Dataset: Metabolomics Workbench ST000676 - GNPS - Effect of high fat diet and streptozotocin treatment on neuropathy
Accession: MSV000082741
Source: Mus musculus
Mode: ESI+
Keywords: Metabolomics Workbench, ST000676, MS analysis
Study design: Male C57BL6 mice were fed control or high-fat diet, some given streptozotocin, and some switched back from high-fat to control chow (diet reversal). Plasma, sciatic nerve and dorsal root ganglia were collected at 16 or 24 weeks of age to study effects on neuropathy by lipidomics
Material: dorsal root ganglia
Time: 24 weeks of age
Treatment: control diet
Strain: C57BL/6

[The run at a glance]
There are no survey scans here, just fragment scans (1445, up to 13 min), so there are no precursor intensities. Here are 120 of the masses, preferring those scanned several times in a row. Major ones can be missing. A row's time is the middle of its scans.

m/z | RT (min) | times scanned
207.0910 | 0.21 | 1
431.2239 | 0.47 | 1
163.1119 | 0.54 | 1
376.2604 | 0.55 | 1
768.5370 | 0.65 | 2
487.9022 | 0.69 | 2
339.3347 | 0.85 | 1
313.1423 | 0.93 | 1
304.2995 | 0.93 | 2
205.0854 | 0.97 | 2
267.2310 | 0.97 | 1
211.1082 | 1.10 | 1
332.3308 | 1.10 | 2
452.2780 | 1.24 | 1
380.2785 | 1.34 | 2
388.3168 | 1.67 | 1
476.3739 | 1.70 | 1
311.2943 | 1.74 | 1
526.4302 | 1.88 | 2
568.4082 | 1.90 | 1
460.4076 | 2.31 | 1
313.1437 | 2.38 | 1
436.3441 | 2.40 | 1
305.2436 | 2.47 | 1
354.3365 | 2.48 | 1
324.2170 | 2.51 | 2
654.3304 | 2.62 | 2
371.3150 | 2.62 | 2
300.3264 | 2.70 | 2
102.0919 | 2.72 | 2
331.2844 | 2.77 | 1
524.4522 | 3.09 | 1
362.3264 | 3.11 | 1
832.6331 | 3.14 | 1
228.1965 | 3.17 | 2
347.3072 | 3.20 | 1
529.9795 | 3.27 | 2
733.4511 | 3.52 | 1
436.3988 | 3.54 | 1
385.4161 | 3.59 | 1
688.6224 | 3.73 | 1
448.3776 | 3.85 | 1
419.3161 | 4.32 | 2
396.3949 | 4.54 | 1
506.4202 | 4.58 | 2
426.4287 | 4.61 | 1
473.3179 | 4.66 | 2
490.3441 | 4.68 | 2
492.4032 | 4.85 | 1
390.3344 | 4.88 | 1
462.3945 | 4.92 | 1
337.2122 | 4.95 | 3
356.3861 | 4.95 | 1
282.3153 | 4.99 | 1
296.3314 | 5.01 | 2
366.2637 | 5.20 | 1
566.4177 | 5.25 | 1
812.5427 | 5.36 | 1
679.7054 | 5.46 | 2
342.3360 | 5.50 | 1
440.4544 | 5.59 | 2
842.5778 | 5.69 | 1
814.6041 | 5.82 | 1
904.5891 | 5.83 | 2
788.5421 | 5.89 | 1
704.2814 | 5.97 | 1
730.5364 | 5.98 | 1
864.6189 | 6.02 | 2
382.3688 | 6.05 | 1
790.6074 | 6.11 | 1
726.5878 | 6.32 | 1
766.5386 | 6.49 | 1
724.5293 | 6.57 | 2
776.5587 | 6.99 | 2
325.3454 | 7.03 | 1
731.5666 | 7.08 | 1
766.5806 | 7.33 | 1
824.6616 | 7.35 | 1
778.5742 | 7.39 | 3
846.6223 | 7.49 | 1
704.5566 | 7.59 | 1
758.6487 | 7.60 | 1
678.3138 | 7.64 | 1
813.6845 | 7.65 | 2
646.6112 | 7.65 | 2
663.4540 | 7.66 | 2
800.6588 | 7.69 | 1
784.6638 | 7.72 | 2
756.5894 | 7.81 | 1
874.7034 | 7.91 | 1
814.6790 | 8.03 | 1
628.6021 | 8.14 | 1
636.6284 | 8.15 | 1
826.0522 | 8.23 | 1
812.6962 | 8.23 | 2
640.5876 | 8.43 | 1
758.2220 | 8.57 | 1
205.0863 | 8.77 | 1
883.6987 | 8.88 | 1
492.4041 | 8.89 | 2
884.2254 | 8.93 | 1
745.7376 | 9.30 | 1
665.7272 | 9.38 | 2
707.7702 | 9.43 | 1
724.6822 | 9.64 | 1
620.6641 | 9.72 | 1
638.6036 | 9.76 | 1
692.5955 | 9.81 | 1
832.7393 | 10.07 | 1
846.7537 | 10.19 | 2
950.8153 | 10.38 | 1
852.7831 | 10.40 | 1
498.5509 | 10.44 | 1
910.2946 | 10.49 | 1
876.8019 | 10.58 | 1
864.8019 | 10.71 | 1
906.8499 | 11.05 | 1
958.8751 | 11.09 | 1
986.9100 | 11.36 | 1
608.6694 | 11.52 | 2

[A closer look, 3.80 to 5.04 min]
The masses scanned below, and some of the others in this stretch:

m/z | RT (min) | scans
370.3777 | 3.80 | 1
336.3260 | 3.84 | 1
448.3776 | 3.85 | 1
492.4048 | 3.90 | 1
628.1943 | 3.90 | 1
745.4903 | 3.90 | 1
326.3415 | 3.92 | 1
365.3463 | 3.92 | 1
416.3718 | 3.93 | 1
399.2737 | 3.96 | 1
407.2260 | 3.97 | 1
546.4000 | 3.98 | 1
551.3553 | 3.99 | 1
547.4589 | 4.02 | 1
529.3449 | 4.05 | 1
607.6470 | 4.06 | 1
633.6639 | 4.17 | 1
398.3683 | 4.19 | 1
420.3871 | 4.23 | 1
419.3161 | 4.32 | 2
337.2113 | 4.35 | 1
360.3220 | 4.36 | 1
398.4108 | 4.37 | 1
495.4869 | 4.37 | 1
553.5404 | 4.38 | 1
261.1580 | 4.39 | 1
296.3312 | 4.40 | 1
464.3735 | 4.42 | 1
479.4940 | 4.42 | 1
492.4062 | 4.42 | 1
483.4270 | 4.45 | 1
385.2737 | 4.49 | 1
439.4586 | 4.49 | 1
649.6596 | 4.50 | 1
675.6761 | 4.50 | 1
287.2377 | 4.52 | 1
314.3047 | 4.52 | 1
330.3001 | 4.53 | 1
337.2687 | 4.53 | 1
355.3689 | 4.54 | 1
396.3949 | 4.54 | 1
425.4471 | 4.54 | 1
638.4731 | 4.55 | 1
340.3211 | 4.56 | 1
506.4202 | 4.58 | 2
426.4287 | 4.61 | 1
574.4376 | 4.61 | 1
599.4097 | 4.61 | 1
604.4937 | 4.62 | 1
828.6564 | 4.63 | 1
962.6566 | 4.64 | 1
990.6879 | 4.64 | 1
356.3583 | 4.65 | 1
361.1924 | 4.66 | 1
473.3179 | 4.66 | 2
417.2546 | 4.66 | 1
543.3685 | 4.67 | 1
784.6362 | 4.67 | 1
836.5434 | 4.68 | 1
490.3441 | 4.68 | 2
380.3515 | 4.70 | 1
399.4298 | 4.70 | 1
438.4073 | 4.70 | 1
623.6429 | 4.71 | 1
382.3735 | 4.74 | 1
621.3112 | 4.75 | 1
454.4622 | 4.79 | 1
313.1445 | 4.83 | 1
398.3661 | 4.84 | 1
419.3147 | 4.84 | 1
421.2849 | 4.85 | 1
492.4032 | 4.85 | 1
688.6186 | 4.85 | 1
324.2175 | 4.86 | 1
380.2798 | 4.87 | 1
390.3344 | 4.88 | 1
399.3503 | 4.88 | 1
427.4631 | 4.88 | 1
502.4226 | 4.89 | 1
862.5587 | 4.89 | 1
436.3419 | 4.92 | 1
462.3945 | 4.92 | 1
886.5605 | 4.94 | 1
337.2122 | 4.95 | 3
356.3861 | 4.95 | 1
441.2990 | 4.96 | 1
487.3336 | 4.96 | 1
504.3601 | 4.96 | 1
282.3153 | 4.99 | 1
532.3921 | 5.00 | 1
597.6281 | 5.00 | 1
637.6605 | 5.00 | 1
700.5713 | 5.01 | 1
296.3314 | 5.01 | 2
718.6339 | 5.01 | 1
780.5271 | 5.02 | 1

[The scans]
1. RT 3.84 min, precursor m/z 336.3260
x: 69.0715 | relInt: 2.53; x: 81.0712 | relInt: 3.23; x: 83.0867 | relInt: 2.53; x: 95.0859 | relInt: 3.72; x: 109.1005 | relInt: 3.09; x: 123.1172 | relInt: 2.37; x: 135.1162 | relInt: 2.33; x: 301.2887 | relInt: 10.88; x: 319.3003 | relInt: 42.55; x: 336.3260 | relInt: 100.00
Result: The ion is C22H42NO+. (p = 0.99).
Peak assignments:
  336.3260 = C22H42NO+ precursor
  319.3003 = C22H39O+ (loss of NH3)
  301.2887 = C22H37+ (loss of H2O + NH3)
  135.1162 = C10H15+
  123.1172 = C9H15+
  109.1005 = C8H13+
  95.0859 = C7H11+
  83.0867 = C6H11+

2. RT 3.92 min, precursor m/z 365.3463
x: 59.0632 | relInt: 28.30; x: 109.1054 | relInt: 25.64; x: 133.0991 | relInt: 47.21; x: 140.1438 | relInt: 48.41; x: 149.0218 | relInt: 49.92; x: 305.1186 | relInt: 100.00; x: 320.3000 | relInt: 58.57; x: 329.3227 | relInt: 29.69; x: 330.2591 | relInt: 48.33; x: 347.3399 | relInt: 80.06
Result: By mass alone: 140.1438 C9H18N+.

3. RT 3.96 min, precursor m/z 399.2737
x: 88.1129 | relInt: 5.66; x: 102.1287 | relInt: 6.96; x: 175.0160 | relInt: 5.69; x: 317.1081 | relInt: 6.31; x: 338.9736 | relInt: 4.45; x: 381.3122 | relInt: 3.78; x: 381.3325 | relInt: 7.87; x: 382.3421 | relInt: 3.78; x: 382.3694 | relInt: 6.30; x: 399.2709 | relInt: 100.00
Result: By mass alone: 102.1287 C6H16N+, 88.1129 C5H14N+.

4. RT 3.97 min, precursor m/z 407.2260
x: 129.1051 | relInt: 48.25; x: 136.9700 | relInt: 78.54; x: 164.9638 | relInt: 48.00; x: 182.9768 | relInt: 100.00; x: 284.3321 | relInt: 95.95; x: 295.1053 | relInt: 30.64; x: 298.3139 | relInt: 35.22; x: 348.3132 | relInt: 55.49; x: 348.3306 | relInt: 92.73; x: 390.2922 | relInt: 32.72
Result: Best ion formula, uncertain: C20H39O4S2+. A better scan would help confirm this.

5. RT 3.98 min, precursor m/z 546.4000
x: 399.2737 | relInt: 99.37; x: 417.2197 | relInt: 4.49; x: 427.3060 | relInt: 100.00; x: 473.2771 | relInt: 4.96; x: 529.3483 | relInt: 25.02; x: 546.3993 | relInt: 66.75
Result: C29H56NO8+; most likely C29H52O8 as [M+NH4]+. No structure assigned. (p = 0.95).
Chance of each structure for C29H52O8 [M+NH4]+:
  CCCCCCC(=O)OCC(COC(=O)CCCC)(COC(=O)CCCC)COC(=O)CCCCCC (0.49)
  CCCCCCC(=O)OCC(COC(=O)CCCC)(COC(=O)CCCCC)COC(=O)CCCCC (in silico) (0.04)
  none of these (0.47)
Peak assignments:
  546.3993 = C29H56NO8+ precursor
  427.3060 = C24H43O6+
  399.2737 = C22H39O6+

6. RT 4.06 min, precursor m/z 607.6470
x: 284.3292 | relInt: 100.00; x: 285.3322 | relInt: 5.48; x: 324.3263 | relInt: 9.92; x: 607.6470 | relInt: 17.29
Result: Candidate ion formulas, none certain: C40H83N2O+, score 0.25.

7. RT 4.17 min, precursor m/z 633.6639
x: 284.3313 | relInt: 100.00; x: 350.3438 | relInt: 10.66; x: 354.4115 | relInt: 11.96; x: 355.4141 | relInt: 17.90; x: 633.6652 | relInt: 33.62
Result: Candidate ion formulas, none certain: C42H85N2O+, score 0.41.

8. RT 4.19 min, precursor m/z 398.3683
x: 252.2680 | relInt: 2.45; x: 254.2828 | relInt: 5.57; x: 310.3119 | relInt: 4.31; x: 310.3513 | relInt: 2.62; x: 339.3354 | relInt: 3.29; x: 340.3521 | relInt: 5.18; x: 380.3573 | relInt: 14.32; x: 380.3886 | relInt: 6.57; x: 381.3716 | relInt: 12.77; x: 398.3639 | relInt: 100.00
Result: Mass differences fit H2O to 380.3573.

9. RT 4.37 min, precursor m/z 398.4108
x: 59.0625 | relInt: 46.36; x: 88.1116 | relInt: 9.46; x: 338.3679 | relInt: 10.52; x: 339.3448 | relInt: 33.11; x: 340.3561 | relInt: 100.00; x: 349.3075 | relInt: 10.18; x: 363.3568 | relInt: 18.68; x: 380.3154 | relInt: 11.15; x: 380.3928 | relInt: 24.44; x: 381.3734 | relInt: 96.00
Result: By mass alone: 88.1116 C5H14N+.

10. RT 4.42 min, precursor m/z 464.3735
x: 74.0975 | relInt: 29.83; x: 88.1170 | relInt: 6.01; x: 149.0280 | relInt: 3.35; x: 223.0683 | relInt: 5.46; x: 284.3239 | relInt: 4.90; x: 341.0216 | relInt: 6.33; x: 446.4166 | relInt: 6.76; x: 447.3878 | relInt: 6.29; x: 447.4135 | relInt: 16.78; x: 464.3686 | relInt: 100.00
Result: By mass alone: 74.0975 C4H12N+.

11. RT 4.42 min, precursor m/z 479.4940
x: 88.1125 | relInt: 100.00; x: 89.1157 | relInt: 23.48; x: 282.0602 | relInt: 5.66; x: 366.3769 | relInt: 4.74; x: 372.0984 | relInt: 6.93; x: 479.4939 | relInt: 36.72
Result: By mass alone: 88.1125 C5H14N+. Candidate ion formulas, none certain: C31H63N2O+, score 0.27.

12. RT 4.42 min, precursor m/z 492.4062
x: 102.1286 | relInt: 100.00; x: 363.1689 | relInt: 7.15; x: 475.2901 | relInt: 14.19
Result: By mass alone: 102.1286 C6H16N+. Candidate ion formulas, none certain: C30H54NO4+, score 0.22.

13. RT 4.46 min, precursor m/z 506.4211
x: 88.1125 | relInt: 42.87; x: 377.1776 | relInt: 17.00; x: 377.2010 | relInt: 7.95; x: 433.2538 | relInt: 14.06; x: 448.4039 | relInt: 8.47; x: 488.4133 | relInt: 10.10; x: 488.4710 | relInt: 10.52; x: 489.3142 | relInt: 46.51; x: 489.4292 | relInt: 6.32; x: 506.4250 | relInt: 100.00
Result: Mass differences fit H2O to 488.4133. By mass alone: 88.1125 C5H14N+.

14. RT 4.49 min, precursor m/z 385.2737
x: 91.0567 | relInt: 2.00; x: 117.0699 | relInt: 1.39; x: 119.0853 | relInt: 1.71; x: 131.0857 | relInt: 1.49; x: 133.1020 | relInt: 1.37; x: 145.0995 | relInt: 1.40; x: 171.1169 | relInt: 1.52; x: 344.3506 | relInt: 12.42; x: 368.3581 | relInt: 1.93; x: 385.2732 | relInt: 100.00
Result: Best ion formula, uncertain: C25H37O3+. A better scan would help confirm this.

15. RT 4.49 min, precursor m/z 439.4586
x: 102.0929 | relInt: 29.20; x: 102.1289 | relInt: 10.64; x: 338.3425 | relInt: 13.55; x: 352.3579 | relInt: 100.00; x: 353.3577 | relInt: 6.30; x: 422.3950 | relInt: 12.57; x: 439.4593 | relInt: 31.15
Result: Candidate ion formulas, none certain: C28H59N2O+, score 0.10.

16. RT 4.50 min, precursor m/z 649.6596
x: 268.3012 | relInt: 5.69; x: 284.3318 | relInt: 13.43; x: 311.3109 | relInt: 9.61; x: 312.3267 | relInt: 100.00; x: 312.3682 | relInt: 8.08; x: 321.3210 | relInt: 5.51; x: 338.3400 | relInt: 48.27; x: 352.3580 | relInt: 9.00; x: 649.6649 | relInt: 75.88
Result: Best ion formula, uncertain: C42H85N2O2+. (p = 0.62).
Peak assignments:
  649.6649 = C42H85N2O2+ precursor
  352.3580 = C23H46NO+
  338.3400 = C22H44NO+
  312.3267 = C20H42NO+
  284.3318 = C19H42N+
  268.3012 = C18H38N+

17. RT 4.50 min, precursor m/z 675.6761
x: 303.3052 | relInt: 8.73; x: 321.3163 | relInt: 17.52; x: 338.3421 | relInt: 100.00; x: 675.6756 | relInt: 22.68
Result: The ion is C44H87N2O2+. (p = 0.98). Class: Fatty Acyls.
Peak assignments:
  675.6756 = C44H87N2O2+ precursor
  338.3421 = C22H44NO+
  321.3163 = C22H41O+
  303.3052 = C22H39+

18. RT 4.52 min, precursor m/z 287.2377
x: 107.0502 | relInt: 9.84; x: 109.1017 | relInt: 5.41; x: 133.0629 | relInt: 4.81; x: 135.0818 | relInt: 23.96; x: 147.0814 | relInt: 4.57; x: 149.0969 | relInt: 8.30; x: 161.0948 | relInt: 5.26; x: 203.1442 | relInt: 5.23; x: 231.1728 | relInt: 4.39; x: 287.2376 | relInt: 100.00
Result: C20H31O+; most likely C20H30O as [M+H]+. No structure assigned. (p = 0.85).
Peak assignments:
  287.2376 = C20H31O+ precursor
  231.1728 = C16H23O+ (loss of C4H8)
  203.1442 = C14H19O+ (loss of C6H12)
  161.0948 = C11H13O+
  149.0969 = C10H13O+
  147.0814 = C10H11O+
  109.1017 = C8H13+
  107.0502 = C7H7O+

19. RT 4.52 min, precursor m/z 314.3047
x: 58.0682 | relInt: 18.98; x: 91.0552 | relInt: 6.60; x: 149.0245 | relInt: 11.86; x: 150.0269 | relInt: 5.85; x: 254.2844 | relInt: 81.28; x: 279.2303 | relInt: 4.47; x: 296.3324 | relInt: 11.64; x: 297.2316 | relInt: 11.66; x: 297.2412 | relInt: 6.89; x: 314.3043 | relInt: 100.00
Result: C19H40NO2+; most likely C19H39NO2 as [M+H]+. No structure assigned. (p = 0.87).
Peak assignments:
  314.3043 = C19H40NO2+ precursor
  254.2844 = C17H36N+ (loss of C2H4O2)
  91.0552 = C7H7+

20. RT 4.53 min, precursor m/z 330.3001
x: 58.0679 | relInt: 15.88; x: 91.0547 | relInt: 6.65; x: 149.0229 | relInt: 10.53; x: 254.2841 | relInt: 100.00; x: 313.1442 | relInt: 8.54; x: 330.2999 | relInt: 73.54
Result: Best ion formula, uncertain: C19H40NO3+. (p = 0.54).
Peak assignments:
  330.2999 = C19H40NO3+ precursor
  254.2841 = C17H36N+ (loss of C2H4O3)
  91.0547 = C7H7+

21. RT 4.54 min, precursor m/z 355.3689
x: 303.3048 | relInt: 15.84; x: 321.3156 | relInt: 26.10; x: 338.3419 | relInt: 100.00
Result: Best ion formula, uncertain: C22H47N2O+. (p = 0.81).
Peak assignments:
  338.3419 = C22H44NO+ (loss of NH3)

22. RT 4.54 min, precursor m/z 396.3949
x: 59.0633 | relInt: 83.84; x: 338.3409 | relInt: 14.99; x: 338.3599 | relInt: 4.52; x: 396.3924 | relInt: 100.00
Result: Best ion formula, uncertain: C24H50N3O+. This ion alone may not settle the call.

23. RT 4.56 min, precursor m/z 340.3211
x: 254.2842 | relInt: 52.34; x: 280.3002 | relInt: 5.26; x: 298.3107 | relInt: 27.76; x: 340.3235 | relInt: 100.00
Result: Best ion formula, uncertain: C21H42NO2+. (p = 0.79).
Peak assignments:
  340.3235 = C21H42NO2+ precursor
  298.3107 = C19H40NO+ (loss of C2H2O)
  280.3002 = C19H38N+ (loss of C2H4O2)
  254.2842 = C17H36N+ (loss of C4H6O2)

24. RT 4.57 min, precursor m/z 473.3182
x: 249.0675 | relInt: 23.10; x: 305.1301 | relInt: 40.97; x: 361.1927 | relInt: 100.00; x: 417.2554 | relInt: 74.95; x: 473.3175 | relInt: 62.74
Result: Best ion formula, uncertain: C29H46O3P+. (p = 0.72). Class: Benzene and substituted derivatives.
Peak assignments:
  473.3175 = C29H46O3P+ precursor
  417.2554 = C25H38O3P+ (loss of C4H8)
  361.1927 = C21H30O3P+
  305.1301 = C17H22O3P+
  249.0675 = C13H14O3P+

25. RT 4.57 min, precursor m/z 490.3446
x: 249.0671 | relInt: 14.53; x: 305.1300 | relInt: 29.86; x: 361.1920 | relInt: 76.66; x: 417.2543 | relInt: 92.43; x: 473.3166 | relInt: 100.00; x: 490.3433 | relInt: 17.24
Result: Best ion formula, uncertain: C29H49NO3P+. (p = 0.78). Class: Benzene and substituted derivatives.
Peak assignments:
  490.3433 = C29H49NO3P+ precursor
  473.3166 = C29H46O3P+ (loss of NH3)
  417.2543 = C25H38O3P+ (loss of C4H11N)
  361.1920 = C21H30O3P+
  305.1300 = C17H22O3P+
  249.0671 = C13H14O3P+

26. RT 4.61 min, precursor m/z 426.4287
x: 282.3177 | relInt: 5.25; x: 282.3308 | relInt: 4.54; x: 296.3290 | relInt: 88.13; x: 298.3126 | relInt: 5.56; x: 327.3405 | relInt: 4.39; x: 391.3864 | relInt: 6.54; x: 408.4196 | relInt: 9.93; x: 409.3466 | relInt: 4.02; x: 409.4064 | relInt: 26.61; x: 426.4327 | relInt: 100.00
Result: C27H56NO2+; most likely C27H55NO2 as [M+H]+. No structure assigned. (p = 0.76).
Chance of each structure for C27H55NO2 [M+H]+:
  N-(3-hydroxypropyl)tetracosanamide, CCCCCCCCCCCCCCCCCCCCCCCC(=O)NCCCO (0.11)
  N-(2-hydroxyethyl)pentacosanamide, CCCCCCCCCCCCCCCCCCCCCCCCC(=O)NCCO (in silico) (0.06)
  none of these (0.83)
Peak assignments:
  426.4327 = C27H56NO2+ precursor
  409.4064 = C27H53O2+ (loss of NH3)
  408.4196 = C27H54NO+ (loss of H2O)
  298.3126 = C19H40NO+
  296.3290 = C20H42N+

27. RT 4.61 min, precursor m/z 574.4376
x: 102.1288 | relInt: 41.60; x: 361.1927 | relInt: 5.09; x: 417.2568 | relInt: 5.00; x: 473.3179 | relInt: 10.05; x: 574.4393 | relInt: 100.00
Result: By mass alone: 102.1288 C6H16N+. Candidate ion formulas, none certain: C35H61NO3P+, score 0.10.

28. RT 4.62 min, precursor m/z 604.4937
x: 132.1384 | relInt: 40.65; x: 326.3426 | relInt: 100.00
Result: By mass alone: 132.1384 C7H18NO+. Candidate ion formulas, none certain: C37H66NO5+, score 0.74.

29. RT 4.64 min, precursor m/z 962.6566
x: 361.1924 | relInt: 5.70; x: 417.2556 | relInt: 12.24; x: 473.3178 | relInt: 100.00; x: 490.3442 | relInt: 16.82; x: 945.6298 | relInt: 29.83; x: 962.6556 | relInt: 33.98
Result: Best ion formula, uncertain: C58H94NO6P2+. (p = 0.73). Class: Benzene and substituted derivatives. This ion alone may not settle the call.
Peak assignments:
  962.6556 = C58H94NO6P2+ precursor
  945.6298 = C58H91O6P2+ (loss of NH3)

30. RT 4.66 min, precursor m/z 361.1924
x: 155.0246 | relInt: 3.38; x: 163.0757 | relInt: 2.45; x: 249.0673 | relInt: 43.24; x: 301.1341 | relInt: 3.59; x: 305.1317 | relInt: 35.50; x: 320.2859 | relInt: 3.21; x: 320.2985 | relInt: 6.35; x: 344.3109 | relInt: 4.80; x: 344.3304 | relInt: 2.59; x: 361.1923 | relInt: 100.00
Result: Mass differences fit C4H8 to 305.1317. Candidate ion formulas, none certain: C20H26FN2O3+, score 0.27.

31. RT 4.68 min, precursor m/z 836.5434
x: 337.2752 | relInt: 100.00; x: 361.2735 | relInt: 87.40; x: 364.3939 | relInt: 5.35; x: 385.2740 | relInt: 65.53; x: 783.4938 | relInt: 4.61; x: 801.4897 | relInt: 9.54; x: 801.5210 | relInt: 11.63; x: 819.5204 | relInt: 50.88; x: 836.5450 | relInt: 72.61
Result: C46H79NO10P+; most likely C46H75O10P as [M+NH4]+. No structure assigned. (p = 0.97). Class: Glycerophospholipids.
Peak assignments:
  836.5450 = C46H79NO10P+ precursor
  819.5204 = C46H76O10P+ (loss of NH3)
  783.4938 = C46H72O8P+ (loss of 2 H2O + NH3)
  364.3939 = C25H50N+
  361.2735 = C23H37O3+
  337.2752 = C21H37O3+

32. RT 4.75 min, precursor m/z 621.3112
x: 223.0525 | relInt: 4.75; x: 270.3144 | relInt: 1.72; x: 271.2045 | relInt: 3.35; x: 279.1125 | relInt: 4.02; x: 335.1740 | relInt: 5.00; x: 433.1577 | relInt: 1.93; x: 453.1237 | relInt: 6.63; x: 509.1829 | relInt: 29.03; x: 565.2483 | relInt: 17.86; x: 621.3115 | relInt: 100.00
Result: C33H51O7P2+; most likely C33H50O7P2 as [M+H]+. No structure assigned. (p = 0.93). Class: Benzene and substituted derivatives.
Peak assignments:
  621.3115 = C33H51O7P2+ precursor
  565.2483 = C29H43O7P2+ (loss of C4H8)
  509.1829 = C25H35O7P2+
  453.1237 = C21H27O7P2+
  335.1740 = C12H33O6P2+
  271.2045 = C19H27O+

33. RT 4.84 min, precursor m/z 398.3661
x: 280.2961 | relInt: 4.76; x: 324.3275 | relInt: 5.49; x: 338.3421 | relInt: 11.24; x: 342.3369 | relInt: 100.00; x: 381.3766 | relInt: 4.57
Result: C24H48NO3+; most likely C24H47NO3 as [M+H]+. No structure assigned. (p = 0.82).
Peak assignments:
  342.3369 = C21H44NO2+ (loss of C3H4O)
  338.3421 = C22H44NO+ (loss of C2H4O2)
  324.3275 = C21H42NO+ (loss of C3H6O2)

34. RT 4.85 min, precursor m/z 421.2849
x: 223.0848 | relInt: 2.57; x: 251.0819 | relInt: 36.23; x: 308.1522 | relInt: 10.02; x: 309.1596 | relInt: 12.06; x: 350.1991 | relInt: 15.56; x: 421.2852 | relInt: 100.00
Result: C27H37N2O2+; most likely C27H36N2O2 as [M+H]+. No structure assigned. (p = 0.98). Class: Anthracenes.
Chance of each structure for C27H36N2O2 [M+H]+:
  1-(2-ethylhexylamino)-4-(pentylamino)anthracene-9,10-dione, CCCCCNc1ccc(NCC(CC)CCCC)c2c1C(=O)c1ccccc1C2=O (0.10)
  CCCCCCCCNc1ccc(NCCCCC)c2c1C(=O)c1ccccc1C2=O (in silico) (0.09)
  CCCCC(CC)CNc1ccc(NCCC(C)C)c2c1C(=O)c1ccccc1C2=O (0.09)
  none of these (0.72)
Peak assignments:
  421.2852 = C27H37N2O2+ precursor
  350.1991 = C22H26N2O2+•
  309.1596 = C19H21N2O2+
  308.1522 = C19H20N2O2+•
  251.0819 = C15H11N2O2+

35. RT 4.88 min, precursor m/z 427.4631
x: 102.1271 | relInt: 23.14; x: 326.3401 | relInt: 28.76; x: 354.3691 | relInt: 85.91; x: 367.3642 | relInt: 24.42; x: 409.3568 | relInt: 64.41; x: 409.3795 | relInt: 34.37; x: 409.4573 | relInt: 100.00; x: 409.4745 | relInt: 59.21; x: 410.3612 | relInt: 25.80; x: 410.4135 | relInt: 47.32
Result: By mass alone: 102.1271 C6H16N+.

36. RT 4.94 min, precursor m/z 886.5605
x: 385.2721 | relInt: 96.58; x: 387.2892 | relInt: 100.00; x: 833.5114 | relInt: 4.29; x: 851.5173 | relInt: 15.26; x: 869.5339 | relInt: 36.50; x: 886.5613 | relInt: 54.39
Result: C50H81NO10P+; most likely C50H77O10P as [M+NH4]+. No structure assigned. (p = 0.98). Class: Glycerophospholipids.
Peak assignments:
  886.5613 = C50H81NO10P+ precursor
  869.5339 = C50H78O10P+ (loss of NH3)
  851.5173 = C50H76O9P+ (loss of H2O + NH3)
  833.5114 = C50H74O8P+ (loss of 2 H2O + NH3)
  387.2892 = C25H39O3+

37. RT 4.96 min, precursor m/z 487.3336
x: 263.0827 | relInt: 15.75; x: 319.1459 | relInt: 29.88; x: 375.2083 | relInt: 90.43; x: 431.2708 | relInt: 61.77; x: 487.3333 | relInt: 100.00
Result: C30H48O3P+; most likely C30H47O3P as [M+H]+. No structure assigned. (p = 0.98). Class: Benzene and substituted derivatives.
Chance of each structure for C30H47O3P [M+H]+:
  CCP(=O)(Oc1ccc(C(C)(C)C)cc1C(C)(C)C)Oc1ccc(C(C)(C)C)cc1C(C)(C)C (in silico) (0.08)
  bis(2,4-ditert-butyl-6-methylphenyl) hydrogen phosphite, Cc1cc(C(C)(C)C)cc(C(C)(C)C)c1OP(O)Oc1c(C)cc(C(C)(C)C)cc1C(C)(C)C (0.06)
  bis(2,4-ditert-butylphenyl) ethyl phosphite, CCOP(Oc1ccc(C(C)(C)C)cc1C(C)(C)C)Oc1ccc(C(C)(C)C)cc1C(C)(C)C (0.04)
  bis(2,6-ditert-butyl-4-methylphenyl) hydrogen phosphite, Cc1cc(C(C)(C)C)c(OP(O)Oc2c(C(C)(C)C)cc(C)cc2C(C)(C)C)c(C(C)(C)C)c1 (0.04)
  none of these (0.78)
Peak assignments:
  487.3333 = C30H48O3P+ precursor
  431.2708 = C26H40O3P+ (loss of C4H8)
  375.2083 = C22H32O3P+
  319.1459 = C18H24O3P+
  263.0827 = C14H16O3P+

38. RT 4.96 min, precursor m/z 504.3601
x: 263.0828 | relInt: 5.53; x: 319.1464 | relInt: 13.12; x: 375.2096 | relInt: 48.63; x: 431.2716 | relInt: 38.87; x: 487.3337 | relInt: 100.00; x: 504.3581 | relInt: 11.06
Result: Appears at about the same time as scan 37, and the two masses fit one molecule, C30H47O3P, as [M+H]+ there and [M+NH4]+ here. So this ion is probably C30H51NO3P+.
Peak assignments:
  504.3581 = C30H51NO3P+ precursor
  487.3337 = C30H48O3P+ (loss of NH3)
  431.2716 = C26H40O3P+ (loss of C4H11N)
  375.2096 = C22H32O3P+
  319.1464 = C18H24O3P+
  263.0828 = C14H16O3P+

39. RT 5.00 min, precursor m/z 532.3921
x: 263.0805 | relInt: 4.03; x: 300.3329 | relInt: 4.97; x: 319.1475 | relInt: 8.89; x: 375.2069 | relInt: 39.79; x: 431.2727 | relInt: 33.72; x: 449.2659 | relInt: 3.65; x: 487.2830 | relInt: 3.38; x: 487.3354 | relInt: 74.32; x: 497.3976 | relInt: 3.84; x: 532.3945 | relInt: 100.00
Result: The ion is C32H55NO3P+. (p = 0.92). Class: Benzene and substituted derivatives. A better scan would help confirm this.
Peak assignments:
  532.3945 = C32H55NO3P+ precursor
  487.3354 = C30H48O3P+ (loss of C2H7N)
  431.2727 = C26H40O3P+
  375.2069 = C22H32O3P+
  319.1475 = C18H24O3P+

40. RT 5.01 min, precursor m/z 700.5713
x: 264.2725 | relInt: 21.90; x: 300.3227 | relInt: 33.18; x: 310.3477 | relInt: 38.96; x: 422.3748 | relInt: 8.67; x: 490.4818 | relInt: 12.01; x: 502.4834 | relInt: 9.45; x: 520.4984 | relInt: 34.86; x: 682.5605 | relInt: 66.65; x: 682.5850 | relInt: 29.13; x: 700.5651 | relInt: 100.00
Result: Mass differences fit H2O to 682.5605.

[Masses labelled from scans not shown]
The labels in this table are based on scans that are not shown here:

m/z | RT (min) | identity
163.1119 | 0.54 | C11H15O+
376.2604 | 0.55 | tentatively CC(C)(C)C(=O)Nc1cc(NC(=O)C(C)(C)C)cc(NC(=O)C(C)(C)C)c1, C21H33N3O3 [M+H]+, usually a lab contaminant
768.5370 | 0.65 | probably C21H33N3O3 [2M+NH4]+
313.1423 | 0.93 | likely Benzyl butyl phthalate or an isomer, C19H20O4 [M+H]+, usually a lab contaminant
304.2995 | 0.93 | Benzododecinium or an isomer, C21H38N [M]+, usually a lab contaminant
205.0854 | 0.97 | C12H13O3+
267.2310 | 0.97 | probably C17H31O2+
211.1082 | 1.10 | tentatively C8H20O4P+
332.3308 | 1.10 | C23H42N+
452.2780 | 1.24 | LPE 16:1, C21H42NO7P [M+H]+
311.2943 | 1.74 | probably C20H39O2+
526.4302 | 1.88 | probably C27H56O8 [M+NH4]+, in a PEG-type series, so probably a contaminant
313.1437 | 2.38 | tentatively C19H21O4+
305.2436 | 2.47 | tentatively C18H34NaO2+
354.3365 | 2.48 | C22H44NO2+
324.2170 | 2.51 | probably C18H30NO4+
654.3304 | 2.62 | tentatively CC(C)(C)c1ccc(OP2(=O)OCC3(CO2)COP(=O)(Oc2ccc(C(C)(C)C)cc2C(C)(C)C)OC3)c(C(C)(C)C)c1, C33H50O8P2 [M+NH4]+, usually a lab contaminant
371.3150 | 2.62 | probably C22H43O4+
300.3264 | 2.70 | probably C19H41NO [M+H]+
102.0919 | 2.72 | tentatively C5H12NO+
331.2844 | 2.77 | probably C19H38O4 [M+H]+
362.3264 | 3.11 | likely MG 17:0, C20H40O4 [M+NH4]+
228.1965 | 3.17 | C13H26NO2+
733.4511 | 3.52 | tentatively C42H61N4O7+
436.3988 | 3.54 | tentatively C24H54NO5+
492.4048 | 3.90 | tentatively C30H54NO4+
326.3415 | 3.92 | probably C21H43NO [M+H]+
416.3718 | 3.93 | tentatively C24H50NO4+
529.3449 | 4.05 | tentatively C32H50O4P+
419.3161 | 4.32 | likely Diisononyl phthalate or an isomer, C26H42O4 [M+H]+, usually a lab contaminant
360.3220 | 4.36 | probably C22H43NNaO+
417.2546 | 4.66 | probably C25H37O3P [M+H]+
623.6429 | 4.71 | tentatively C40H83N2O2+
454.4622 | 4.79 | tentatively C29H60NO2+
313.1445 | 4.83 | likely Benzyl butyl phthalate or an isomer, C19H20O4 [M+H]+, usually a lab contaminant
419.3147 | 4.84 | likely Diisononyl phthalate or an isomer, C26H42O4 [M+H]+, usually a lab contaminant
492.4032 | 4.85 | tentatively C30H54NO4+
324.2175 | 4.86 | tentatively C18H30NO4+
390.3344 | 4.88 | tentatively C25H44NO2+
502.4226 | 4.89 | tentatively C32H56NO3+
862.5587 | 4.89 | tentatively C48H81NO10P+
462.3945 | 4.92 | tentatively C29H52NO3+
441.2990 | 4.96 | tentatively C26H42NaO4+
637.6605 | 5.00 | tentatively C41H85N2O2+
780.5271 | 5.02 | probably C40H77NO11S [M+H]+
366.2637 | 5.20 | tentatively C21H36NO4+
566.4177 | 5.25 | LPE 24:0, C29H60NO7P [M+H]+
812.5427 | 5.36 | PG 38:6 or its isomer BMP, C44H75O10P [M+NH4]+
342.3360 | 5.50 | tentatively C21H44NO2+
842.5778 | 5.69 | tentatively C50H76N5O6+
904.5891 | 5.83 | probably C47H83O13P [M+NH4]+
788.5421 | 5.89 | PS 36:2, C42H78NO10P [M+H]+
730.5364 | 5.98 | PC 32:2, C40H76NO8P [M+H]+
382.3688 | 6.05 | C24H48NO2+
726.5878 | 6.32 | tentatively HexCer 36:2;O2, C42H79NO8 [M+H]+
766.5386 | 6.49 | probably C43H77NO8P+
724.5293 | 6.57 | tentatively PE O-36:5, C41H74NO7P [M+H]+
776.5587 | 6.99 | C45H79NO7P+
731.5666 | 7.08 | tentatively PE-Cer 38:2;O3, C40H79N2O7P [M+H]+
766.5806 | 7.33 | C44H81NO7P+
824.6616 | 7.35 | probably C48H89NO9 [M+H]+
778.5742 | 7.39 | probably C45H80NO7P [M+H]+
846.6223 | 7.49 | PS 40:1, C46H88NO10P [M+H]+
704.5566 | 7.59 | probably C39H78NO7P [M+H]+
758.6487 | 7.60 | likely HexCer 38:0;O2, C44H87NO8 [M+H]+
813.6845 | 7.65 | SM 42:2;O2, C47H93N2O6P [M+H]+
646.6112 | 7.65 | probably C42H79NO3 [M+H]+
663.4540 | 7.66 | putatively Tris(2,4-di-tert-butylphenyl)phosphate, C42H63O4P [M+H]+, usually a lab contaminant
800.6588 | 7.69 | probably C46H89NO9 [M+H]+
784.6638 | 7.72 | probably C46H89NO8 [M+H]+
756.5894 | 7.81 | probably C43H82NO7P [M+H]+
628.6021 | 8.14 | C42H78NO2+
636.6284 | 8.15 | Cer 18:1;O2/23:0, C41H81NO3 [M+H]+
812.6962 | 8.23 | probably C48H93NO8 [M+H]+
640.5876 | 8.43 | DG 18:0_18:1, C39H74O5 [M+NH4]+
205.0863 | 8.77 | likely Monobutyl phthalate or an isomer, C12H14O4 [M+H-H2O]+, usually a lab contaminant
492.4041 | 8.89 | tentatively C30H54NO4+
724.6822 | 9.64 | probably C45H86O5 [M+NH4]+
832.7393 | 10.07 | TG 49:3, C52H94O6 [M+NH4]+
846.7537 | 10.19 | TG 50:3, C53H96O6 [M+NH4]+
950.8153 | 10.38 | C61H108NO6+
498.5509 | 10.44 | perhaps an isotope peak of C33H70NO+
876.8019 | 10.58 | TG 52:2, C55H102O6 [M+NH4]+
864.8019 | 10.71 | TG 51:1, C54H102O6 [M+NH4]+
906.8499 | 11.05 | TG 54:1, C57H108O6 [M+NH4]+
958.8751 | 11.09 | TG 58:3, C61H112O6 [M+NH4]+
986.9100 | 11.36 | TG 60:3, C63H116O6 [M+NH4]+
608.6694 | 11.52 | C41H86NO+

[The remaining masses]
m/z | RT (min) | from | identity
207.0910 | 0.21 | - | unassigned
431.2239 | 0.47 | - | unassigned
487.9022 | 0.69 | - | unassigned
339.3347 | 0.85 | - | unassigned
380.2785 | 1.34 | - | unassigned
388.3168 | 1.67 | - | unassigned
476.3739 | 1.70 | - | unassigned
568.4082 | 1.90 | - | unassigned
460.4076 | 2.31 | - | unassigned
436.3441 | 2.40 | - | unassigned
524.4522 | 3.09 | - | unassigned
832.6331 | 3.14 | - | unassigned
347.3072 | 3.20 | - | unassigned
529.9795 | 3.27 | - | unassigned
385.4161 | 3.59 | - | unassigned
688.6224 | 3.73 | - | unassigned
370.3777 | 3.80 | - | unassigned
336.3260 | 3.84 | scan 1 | C22H42NO+
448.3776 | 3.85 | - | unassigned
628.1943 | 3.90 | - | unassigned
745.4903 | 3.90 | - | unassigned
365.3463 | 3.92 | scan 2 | unassigned
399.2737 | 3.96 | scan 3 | unassigned
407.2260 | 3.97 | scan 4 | tentatively C20H39O4S2+
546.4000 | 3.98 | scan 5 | probably C29H52O8 [M+NH4]+
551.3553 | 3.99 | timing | probably [M+Na]+ of the molecule that gives 546.4000 (C29H52O8)
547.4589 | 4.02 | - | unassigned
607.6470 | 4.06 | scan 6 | unassigned
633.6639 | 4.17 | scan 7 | unassigned
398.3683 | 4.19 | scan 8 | unassigned
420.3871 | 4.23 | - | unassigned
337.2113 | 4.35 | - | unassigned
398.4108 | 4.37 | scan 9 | unassigned
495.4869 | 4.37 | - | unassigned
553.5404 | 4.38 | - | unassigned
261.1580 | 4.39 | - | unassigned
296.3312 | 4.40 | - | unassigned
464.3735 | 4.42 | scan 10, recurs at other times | unassigned (perhaps background, or a peak's tail)
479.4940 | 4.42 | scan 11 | unassigned
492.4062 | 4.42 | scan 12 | unassigned
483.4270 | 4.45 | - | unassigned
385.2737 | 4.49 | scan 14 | tentatively C25H37O3+
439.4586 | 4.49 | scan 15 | unassigned
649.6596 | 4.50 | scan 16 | tentatively C42H85N2O2+
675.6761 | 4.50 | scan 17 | C44H87N2O2+
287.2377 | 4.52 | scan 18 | probably C20H30O [M+H]+
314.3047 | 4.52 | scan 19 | probably C19H39NO2 [M+H]+
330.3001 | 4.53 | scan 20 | tentatively C19H40NO3+
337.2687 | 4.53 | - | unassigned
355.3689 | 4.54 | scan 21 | tentatively C22H47N2O+
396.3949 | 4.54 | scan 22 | tentatively C24H50N3O+
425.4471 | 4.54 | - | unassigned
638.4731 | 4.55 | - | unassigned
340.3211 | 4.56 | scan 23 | tentatively C21H42NO2+
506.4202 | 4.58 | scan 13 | unassigned
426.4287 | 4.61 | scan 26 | probably C27H55NO2 [M+H]+
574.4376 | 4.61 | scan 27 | unassigned
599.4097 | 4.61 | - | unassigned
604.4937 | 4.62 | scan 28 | unassigned
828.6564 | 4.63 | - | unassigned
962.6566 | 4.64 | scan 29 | tentatively C58H94NO6P2+
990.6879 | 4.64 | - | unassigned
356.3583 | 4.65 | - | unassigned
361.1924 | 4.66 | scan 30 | unassigned
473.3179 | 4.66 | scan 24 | tentatively C29H46O3P+
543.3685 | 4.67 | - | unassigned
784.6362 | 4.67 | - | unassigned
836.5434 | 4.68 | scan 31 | probably C46H75O10P [M+NH4]+
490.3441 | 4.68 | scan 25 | tentatively C29H49NO3P+
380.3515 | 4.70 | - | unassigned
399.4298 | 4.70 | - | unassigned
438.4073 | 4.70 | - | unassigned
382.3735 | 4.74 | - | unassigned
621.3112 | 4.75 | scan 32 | probably C33H50O7P2 [M+H]+
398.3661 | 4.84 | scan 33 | probably C24H47NO3 [M+H]+
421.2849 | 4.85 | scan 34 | probably C27H36N2O2 [M+H]+
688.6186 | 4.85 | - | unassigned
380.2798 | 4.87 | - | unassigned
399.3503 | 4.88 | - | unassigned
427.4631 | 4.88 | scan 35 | unassigned
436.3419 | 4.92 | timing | probably [M+NH4]+ of the molecule that gives 419.3147 (likely Diisononyl phthalate or an isomer), usually a lab contaminant
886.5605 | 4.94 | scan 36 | probably C50H77O10P [M+NH4]+
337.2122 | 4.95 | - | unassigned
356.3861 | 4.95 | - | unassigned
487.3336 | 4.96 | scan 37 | probably C30H47O3P [M+H]+
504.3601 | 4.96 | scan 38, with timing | probably [M+NH4]+ of the molecule that gives 487.3336 (C30H47O3P)
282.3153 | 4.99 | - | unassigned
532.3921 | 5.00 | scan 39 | probably C32H55NO3P+
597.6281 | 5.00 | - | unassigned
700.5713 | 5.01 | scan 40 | unassigned
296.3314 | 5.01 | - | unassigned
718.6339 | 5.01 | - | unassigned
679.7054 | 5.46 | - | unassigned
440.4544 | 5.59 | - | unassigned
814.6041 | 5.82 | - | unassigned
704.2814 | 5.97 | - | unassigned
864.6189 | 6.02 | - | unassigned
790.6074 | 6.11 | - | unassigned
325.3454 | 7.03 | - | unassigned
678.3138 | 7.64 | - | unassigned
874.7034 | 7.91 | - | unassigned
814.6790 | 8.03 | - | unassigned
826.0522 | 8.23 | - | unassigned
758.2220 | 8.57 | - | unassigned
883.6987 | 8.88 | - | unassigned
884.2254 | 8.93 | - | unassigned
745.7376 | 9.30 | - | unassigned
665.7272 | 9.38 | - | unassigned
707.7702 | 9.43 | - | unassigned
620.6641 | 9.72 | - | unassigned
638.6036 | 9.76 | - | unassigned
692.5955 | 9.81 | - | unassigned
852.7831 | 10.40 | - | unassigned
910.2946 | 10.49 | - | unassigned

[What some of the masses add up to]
- At 3.98 min, 2 masses probably come from one molecule, C29H52O8: 546.4000 [M+NH4]+ and 551.3553 [M+Na]+.
- At 4.84 min, 2 masses probably come from one molecule, likely Diisononyl phthalate or an isomer (C26H42O4), usually a lab contaminant: 419.3147 [M+H]+ and 436.3419 [M+NH4]+.
- At 4.96 min, 2 masses probably come from one molecule, C30H47O3P: 487.3336 [M+H]+ and 504.3601 [M+NH4]+.